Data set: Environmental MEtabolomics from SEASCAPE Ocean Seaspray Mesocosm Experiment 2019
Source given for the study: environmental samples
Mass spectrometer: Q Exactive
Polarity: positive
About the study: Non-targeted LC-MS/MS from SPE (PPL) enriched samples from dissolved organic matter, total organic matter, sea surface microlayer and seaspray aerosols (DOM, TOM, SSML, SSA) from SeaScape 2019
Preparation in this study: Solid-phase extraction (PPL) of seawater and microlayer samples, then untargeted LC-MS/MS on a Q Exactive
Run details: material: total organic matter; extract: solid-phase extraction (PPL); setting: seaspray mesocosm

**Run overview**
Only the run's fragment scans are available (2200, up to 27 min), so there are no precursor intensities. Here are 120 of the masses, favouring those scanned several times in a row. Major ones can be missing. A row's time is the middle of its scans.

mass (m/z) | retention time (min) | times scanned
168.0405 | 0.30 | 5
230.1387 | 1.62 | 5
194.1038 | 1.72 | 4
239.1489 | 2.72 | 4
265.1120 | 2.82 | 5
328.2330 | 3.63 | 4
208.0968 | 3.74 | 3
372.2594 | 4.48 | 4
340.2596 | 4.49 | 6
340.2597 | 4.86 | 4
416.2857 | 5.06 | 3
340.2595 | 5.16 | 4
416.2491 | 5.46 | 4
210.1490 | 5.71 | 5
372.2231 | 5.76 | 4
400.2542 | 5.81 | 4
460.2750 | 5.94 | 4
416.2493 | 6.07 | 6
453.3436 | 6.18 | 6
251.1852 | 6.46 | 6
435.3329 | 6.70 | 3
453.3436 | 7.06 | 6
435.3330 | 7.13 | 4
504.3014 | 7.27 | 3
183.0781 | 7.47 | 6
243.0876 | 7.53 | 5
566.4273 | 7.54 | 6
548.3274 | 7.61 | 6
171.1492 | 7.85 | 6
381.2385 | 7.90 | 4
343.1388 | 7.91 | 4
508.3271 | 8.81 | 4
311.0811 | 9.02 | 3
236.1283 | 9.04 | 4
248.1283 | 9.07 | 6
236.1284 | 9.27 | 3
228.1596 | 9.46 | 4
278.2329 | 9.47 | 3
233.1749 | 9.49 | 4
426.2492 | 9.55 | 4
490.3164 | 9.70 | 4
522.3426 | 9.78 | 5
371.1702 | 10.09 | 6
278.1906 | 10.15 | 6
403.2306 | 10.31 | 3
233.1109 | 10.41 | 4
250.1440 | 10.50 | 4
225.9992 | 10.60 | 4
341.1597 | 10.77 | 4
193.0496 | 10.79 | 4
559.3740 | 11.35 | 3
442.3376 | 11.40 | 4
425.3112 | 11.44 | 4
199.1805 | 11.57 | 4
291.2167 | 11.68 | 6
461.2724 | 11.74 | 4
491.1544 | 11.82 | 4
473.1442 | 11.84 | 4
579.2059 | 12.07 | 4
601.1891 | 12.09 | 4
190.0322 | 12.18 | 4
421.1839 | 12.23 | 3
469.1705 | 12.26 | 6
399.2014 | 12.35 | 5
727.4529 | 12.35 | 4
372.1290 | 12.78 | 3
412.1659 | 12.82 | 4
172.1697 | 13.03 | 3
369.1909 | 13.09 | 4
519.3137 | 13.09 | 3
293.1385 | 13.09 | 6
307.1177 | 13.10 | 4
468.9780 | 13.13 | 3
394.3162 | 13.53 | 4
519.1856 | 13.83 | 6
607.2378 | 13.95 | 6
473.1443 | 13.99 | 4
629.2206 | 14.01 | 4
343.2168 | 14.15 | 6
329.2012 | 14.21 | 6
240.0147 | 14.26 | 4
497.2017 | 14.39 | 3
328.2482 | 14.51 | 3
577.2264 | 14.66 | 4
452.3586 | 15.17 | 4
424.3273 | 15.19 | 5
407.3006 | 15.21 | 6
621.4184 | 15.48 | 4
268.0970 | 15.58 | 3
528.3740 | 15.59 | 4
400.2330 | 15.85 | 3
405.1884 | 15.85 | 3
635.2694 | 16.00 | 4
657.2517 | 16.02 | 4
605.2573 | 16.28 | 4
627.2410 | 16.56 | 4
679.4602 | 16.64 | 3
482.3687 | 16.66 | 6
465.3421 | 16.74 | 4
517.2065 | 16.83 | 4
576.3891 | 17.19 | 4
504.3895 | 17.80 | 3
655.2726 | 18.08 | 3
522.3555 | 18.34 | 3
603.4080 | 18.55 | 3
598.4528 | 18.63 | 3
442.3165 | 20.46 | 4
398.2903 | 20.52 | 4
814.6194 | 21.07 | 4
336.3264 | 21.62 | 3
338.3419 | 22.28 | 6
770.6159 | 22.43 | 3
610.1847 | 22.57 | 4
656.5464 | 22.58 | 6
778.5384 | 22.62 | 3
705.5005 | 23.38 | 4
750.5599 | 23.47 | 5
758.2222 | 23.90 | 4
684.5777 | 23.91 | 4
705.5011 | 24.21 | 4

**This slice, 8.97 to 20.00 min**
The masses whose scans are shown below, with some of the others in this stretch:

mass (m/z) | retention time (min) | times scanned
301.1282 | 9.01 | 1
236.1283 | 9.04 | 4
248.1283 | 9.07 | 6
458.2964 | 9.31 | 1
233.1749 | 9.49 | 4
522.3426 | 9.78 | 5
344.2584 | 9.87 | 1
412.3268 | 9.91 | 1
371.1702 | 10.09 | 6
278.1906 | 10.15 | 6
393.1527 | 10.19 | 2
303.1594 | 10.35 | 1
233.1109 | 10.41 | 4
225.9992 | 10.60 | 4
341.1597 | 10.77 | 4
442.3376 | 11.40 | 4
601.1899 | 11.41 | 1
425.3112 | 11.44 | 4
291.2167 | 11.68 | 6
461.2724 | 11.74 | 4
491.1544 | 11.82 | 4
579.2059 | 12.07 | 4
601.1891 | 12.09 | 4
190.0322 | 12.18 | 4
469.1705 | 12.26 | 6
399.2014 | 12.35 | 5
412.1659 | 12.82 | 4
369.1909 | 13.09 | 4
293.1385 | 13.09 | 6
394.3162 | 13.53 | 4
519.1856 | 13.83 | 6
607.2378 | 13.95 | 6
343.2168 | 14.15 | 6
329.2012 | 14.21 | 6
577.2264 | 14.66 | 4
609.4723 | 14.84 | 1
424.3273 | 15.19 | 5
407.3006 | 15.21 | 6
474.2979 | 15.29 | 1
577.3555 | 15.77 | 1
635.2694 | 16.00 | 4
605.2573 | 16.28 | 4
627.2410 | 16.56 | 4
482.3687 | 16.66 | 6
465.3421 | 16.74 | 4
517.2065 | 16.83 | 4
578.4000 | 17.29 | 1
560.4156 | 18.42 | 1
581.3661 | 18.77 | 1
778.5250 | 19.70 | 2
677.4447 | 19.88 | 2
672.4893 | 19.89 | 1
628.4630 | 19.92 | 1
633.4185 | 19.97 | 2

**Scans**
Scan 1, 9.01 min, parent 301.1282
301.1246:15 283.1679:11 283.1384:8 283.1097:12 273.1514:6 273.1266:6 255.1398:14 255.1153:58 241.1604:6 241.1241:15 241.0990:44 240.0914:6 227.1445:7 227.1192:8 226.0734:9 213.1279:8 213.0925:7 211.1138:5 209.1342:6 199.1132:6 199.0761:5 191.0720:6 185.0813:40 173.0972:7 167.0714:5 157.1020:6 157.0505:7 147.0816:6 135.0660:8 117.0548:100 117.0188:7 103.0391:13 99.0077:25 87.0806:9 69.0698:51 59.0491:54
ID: Low-mass fragments fit 157.0505 C8H5N4+, 135.0660 C6H7N4+, 117.0548 C5H9O3+, 117.0188 C4H5O4+, 103.0391 C4H7O3+, 99.0077 C4H3O3+, 87.0806 C5H11O+, 69.0698 C5H9+, 59.0491 C3H7O+. Formula: undetermined. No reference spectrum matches.

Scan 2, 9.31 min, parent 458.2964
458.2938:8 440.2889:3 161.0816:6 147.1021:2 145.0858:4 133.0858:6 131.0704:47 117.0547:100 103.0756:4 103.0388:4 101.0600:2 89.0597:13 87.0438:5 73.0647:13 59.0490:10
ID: C20H44NO10+; most likely C20H40O10 as [M+NH4]+. No structure assigned.
Peak formulas, by exact mass:
- 458.2938 C20H44NO10+ precursor
- 161.0816 C7H13O4+
- 133.0858 C6H13O3+
- 131.0704 C6H11O3+
- 117.0547 C5H9O3+
- 103.0756 C5H11O2+
- 89.0597 C4H9O2+
- 87.0438 C4H7O2+
- 73.0647 C4H9O+
- 59.0490 C3H7O+

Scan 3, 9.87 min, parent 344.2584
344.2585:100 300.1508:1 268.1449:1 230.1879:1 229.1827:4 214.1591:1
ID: Ion formula probably C22H34NO2+.
Peak formulas, by exact mass:
- 344.2585 C22H34NO2+ precursor
- 229.1827 C16H23N+•
- 214.1591 C15H20N+

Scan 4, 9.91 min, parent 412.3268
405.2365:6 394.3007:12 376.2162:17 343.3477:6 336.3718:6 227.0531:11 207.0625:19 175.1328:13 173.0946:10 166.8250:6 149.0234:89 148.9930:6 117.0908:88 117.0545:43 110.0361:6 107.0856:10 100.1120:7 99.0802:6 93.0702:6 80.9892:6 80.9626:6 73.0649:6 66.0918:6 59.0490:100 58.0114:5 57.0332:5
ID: C20H46NO7+; most likely C20H42O7 as [M+NH4]+. No structure assigned.
Peak formulas, by exact mass:
- 175.1328 C9H19O3+
- 117.0908 C6H13O2+
- 117.0545 C5H9O3+
- 107.0856 C8H11+
- 99.0802 C6H11O+
- 93.0702 C7H9+
- 73.0649 C4H9O+
- 59.0490 C3H7O+
- 57.0332 C3H5O+

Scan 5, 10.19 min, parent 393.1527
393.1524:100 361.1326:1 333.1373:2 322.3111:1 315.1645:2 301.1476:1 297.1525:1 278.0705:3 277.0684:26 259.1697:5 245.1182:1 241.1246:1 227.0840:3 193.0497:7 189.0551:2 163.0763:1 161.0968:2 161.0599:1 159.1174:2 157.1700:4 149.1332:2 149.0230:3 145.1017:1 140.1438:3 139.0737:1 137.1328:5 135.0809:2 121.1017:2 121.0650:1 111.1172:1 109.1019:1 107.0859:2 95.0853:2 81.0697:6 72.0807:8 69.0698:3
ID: Ion formula probably C18H26NaO8+.
Peak formulas, by exact mass:
- 393.1524 C18H26NaO8+ precursor
- 277.0684 C12H14NaO6+
- 193.0497 C10H9O4+
- 189.0551 C11H9O3+
- 163.0763 C10H11O2+
- 161.0968 C11H13O+
- 161.0599 C10H9O2+
- 159.1174 C12H15+
- 149.1332 C11H17+
- 149.0230 C8H5O3+
- 145.1017 C11H13+
- 139.0737 C6H12NaO2+
- 137.1328 C10H17+
- 135.0809 C9H11O+
- 121.1017 C9H13+
- 121.0650 C8H9O+
- 111.1172 C8H15+
- 109.1019 C8H13+
- 107.0859 C8H11+
- 95.0853 C7H11+
- 81.0697 C6H9+
- 69.0698 C5H9+

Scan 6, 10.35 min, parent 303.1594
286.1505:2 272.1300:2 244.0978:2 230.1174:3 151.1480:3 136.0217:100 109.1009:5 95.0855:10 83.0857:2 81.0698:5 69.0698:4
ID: Ion formula probably C18H23O4+. The call may need more than this one scan. Much of the strong signal is not assigned to this ion.

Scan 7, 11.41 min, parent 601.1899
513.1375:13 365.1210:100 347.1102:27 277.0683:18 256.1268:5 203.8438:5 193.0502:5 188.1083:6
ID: [M+Na]+ of C28H34O13, probably O=C(OCCOCCO)c1ccccc1C(=O)OCCOCCOC(=O)c1ccccc1C(=O)OCCOCCO.
Candidates for C28H34O13 [M+Na]+, with the chance of each:
- O=C(OCCOCCO)c1ccccc1C(=O)OCCOCCOC(=O)c1ccccc1C(=O)OCCOCCO 71%
- something else 29%
Peak formulas, by exact mass:
- 365.1210 C16H22NaO8+
- 347.1102 C16H20NaO7+
- 277.0683 C12H14NaO6+
- 193.0502 C10H9O4+

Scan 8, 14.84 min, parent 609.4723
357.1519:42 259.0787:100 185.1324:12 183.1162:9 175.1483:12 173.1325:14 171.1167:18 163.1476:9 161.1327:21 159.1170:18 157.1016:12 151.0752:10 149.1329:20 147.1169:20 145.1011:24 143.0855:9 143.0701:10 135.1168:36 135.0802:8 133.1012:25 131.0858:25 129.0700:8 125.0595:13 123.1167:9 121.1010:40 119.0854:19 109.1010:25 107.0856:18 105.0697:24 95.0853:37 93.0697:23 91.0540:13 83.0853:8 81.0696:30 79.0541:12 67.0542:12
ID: Ion formula probably C36H65O7+. This ion alone may not settle the call.
Peak formulas, by exact mass:
- 185.1324 C14H17+
- 183.1162 C14H15+
- 175.1483 C13H19+
- 173.1325 C13H17+
- 171.1167 C13H15+
- 163.1476 C12H19+
- 161.1327 C12H17+
- 159.1170 C12H15+
- 157.1016 C12H13+
- 151.0752 C9H11O2+
- 149.1329 C11H17+
- 147.1169 C11H15+
- 145.1011 C11H13+
- 143.0855 C11H11+
- 143.0701 C7H11O3+
- 135.1168 C10H15+
- 135.0802 C9H11O+
- 133.1012 C10H13+
- 131.0858 C10H11+
- 129.0700 C10H9+
- 125.0595 C7H9O2+
- 123.1167 C9H15+
- 121.1010 C9H13+
- 119.0854 C9H11+
- 109.1010 C8H13+
- 107.0856 C8H11+
- 105.0697 C8H9+
- 95.0853 C7H11+
- 93.0697 C7H9+
- 91.0540 C7H7+
- 83.0853 C6H11+
- 81.0696 C6H9+
- 79.0541 C6H7+
- 67.0542 C5H7+

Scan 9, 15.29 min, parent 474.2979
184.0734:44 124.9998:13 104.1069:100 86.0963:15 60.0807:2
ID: Ion formula probably C24H45NO6P+.
Peak formulas, by exact mass:
- 184.0734 C5H15NO4P+
- 124.9998 C2H6O4P+
- 104.1069 C5H14NO+
- 86.0963 C5H12N+

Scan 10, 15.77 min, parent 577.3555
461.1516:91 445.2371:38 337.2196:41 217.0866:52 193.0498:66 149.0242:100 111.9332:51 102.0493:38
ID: Composition C27H54NaO11+; not identified further. This ion alone may not settle the call.

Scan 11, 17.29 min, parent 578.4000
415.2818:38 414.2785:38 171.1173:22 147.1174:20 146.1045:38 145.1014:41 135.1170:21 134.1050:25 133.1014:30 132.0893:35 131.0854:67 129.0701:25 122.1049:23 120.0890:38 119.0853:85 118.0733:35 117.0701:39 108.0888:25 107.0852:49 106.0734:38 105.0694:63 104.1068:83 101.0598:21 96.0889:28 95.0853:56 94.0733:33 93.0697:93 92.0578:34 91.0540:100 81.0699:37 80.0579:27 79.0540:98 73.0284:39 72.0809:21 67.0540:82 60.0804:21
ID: Low-mass fragments fit 171.1173 C13H15+, 145.1014 C11H13+, 135.1170 C10H15+, 133.1014 C10H13+, 131.0854 C10H11+, 129.0701 C10H9+, 119.0853 C9H11+, 117.0701 C9H9+, 107.0852 C8H11+, 105.0694 C8H9+, 104.1068 C5H14NO+, 101.0598 C5H9O2+, 95.0853 C7H11+, 93.0697 C7H9+, 91.0540 C7H7+, 81.0699 C6H9+, 79.0540 C6H7+, 73.0284 C3H5O2+, 72.0809 C4H10N+, 67.0540 C5H7+, 60.0804 C3H10N+. Formula: undetermined. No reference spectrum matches.

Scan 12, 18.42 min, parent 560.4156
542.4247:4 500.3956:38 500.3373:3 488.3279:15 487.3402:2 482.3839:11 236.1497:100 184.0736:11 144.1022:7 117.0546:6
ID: Ion formula probably C30H58NO8+.
Peak formulas, by exact mass:
- 500.3956 C28H54NO6+
- 482.3839 C28H52NO5+
- 236.1497 C10H22NO5+
- 144.1022 C7H14NO2+
- 117.0546 C5H9O3+

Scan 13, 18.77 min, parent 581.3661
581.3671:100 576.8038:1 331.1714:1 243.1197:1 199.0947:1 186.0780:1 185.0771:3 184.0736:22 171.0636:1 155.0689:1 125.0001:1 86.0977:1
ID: Formula: undetermined. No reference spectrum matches.

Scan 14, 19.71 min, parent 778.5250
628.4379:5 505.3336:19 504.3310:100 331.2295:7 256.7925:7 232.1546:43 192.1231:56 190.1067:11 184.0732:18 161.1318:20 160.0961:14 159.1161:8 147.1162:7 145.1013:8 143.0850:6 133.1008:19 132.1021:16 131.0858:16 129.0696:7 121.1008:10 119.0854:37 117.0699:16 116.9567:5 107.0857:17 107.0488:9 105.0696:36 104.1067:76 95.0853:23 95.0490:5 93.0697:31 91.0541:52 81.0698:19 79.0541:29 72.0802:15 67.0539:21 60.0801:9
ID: Low-mass fragments fit 145.1013 C11H13+, 143.0850 C11H11+, 133.1008 C10H13+, 132.1021 C6H14NO2+, 131.0858 C10H11+, 129.0696 C10H9+, 121.1008 C9H13+, 119.0854 C9H11+, 117.0699 C9H9+, 107.0857 C8H11+, 107.0488 C7H7O+, 105.0696 C8H9+, 104.1067 C5H14NO+, 95.0853 C7H11+, 93.0697 C7H9+, 91.0541 C7H7+, 81.0698 C6H9+, 79.0541 C6H7+, 72.0802 C4H10N+, 67.0539 C5H7+. Formula: undetermined. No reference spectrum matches.

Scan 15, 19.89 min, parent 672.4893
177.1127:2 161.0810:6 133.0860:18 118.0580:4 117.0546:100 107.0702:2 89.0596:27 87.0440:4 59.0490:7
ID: [M+NH4]+ of C33H66O12; a weak lead is CCCCCCCCCCCCOCCOCCOCCOCCOCCOCCOCCOCCOCCOCC(=O)OC or something close to it. Class: Carboxylic acids and derivatives.
Peak formulas, by exact mass:
- 161.0810 C7H13O4+
- 133.0860 C6H13O3+
- 117.0546 C5H9O3+
- 89.0596 C4H9O2+
- 87.0440 C4H7O2+
- 59.0490 C3H7O+

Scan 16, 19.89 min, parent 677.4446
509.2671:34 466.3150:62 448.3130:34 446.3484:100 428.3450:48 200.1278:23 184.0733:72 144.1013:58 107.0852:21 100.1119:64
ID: Elutes with scan 15, and the two masses fit one molecule, C33H66O12, as [M+NH4]+ there and [M+Na]+ here. From this scan alone: Low-mass fragments fit 107.0852 C8H11+, 100.1119 C6H14N+. Formula: undetermined. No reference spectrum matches.

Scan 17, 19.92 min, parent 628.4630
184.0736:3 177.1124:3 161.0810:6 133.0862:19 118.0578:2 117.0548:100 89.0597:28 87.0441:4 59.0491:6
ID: [M+NH4]+ of C31H62O11; a weak lead is CCCCCCCCCCCCOCCOCCOCCOCCOCCOCCOCCOCCOCC(=O)OC or something close to it. Class: Carboxylic acids and derivatives.
Peak formulas, by exact mass:
- 161.0810 C7H13O4+
- 133.0862 C6H13O3+
- 117.0548 C5H9O3+
- 89.0597 C4H9O2+
- 87.0441 C4H7O2+
- 59.0491 C3H7O+

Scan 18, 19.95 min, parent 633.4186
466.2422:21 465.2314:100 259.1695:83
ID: Comes out with scan 17, and the two masses fit one molecule, C31H62O11, as [M+NH4]+ there and [M+Na]+ here. [M+Na]+ of C31H62O11; a weak lead is CCCCCCCCCCCCOCCOCCOCCOCCOCCOCCOCCOCCOCC(=O)OC or something close to it. This ion alone may not settle the call.
Peak formulas, by exact mass:
- 465.2314 C19H38NaO11+
- 259.1695 C17H23O2+

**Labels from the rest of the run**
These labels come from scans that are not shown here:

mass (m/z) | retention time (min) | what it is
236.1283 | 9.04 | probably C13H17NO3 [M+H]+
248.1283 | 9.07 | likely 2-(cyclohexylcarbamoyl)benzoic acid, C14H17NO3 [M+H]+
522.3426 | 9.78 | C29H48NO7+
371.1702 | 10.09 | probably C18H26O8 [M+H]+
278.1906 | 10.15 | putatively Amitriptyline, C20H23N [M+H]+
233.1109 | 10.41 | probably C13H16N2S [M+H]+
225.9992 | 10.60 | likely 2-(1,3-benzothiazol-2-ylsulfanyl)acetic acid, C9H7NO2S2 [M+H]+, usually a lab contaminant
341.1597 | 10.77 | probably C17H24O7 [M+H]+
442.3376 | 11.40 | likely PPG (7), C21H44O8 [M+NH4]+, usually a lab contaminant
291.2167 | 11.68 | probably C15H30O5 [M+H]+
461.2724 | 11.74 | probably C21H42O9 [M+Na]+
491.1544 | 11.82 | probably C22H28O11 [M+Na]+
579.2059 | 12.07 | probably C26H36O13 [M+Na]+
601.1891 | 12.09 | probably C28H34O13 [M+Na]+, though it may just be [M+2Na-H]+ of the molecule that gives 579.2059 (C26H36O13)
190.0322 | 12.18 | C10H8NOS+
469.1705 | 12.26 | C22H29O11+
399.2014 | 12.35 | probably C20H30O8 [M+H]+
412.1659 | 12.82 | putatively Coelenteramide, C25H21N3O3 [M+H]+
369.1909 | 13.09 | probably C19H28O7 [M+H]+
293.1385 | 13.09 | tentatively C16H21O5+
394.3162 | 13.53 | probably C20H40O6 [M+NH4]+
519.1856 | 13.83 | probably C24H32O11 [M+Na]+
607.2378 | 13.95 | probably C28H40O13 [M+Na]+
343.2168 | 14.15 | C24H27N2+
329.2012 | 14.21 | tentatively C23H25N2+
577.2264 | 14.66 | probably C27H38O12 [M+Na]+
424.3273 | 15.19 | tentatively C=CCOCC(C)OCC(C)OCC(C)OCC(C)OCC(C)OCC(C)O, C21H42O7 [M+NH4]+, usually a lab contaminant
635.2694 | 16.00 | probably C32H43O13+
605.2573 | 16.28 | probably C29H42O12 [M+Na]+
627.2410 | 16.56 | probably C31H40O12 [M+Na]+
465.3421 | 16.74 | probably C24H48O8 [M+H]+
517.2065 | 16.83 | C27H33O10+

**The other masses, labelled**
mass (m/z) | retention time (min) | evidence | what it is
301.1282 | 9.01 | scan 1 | unknown
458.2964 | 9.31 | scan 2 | probably C20H40O10 [M+NH4]+
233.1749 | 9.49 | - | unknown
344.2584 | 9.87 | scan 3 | tentatively C22H34NO2+
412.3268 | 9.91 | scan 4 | probably C20H42O7 [M+NH4]+
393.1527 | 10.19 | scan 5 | tentatively C18H26NaO8+
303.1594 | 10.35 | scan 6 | tentatively C18H23O4+ (the spectrum may be mixed)
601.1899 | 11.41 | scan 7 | likely O=C(OCCOCCO)c1ccccc1C(=O)OCCOCCOC(=O)c1ccccc1C(=O)OCCOCCO, C28H34O13 [M+Na]+, usually a lab contaminant
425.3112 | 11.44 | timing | probably [M+H]+ of the molecule that gives 442.3376 (likely PPG (7)), usually a lab contaminant
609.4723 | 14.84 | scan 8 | tentatively C36H65O7+
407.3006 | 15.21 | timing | probably [M+H]+ of the molecule that gives 424.3273 (tentatively C=CCOCC(C)OCC(C)OCC(C)OCC(C)OCC(C)OCC(C)O), usually a lab contaminant
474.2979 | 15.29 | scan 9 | tentatively C24H45NO6P+
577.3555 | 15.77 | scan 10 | probably C27H54NaO11+
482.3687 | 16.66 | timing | probably [M+NH4]+ of the molecule that gives 465.3421 (C24H48O8)
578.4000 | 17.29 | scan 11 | unknown
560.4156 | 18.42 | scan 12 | tentatively C30H58NO8+
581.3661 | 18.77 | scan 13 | unknown
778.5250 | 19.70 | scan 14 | unknown
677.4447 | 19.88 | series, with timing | probably [M+Na]+ of the molecule that gives 672.4893 (C33H66O12), usually a lab contaminant
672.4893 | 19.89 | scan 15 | tentatively CCCCCCCCCCCCOCCOCCOCCOCCOCCOCCOCCOCCOCCOCC(=O)OC or an isomer, C33H66O12 [M+NH4]+, usually a lab contaminant
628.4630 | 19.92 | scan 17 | tentatively CCCCCCCCCCCCOCCOCCOCCOCCOCCOCCOCCOCCOCC(=O)OC or an isomer, C31H62O11 [M+NH4]+, usually a lab contaminant
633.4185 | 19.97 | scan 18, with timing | probably [M+Na]+ of the molecule that gives 628.4630 (C31H62O11), usually a lab contaminant

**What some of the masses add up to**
- At 11.40 min, 2 masses probably come from one molecule, likely PPG (7) (C21H44O8), usually a lab contaminant: 442.3376 [M+NH4]+ and 425.3112 [M+H]+.
- At 15.19 min, 2 masses probably come from one molecule, tentatively C=CCOCC(C)OCC(C)OCC(C)OCC(C)OCC(C)OCC(C)O (C21H42O7), usually a lab contaminant: 424.3273 [M+NH4]+ and 407.3006 [M+H]+.
- At 16.74 min, 2 masses probably come from one molecule, C24H48O8: 465.3421 [M+H]+ and 482.3687 [M+NH4]+.
- At 19.89 min, 2 masses probably come from one molecule, tentatively CCCCCCCCCCCCOCCOCCOCCOCCOCCOCCOCCOCCOCCOCC(=O)OC or an isomer (C33H66O12), usually a lab contaminant: 672.4893 [M+NH4]+ and 677.4447 [M+Na]+.
- At 19.92 min, 2 masses probably come from one molecule, tentatively CCCCCCCCCCCCOCCOCCOCCOCCOCCOCCOCCOCCOCC(=O)OC or an isomer (C31H62O11), usually a lab contaminant: 628.4630 [M+NH4]+ and 633.4185 [M+Na]+.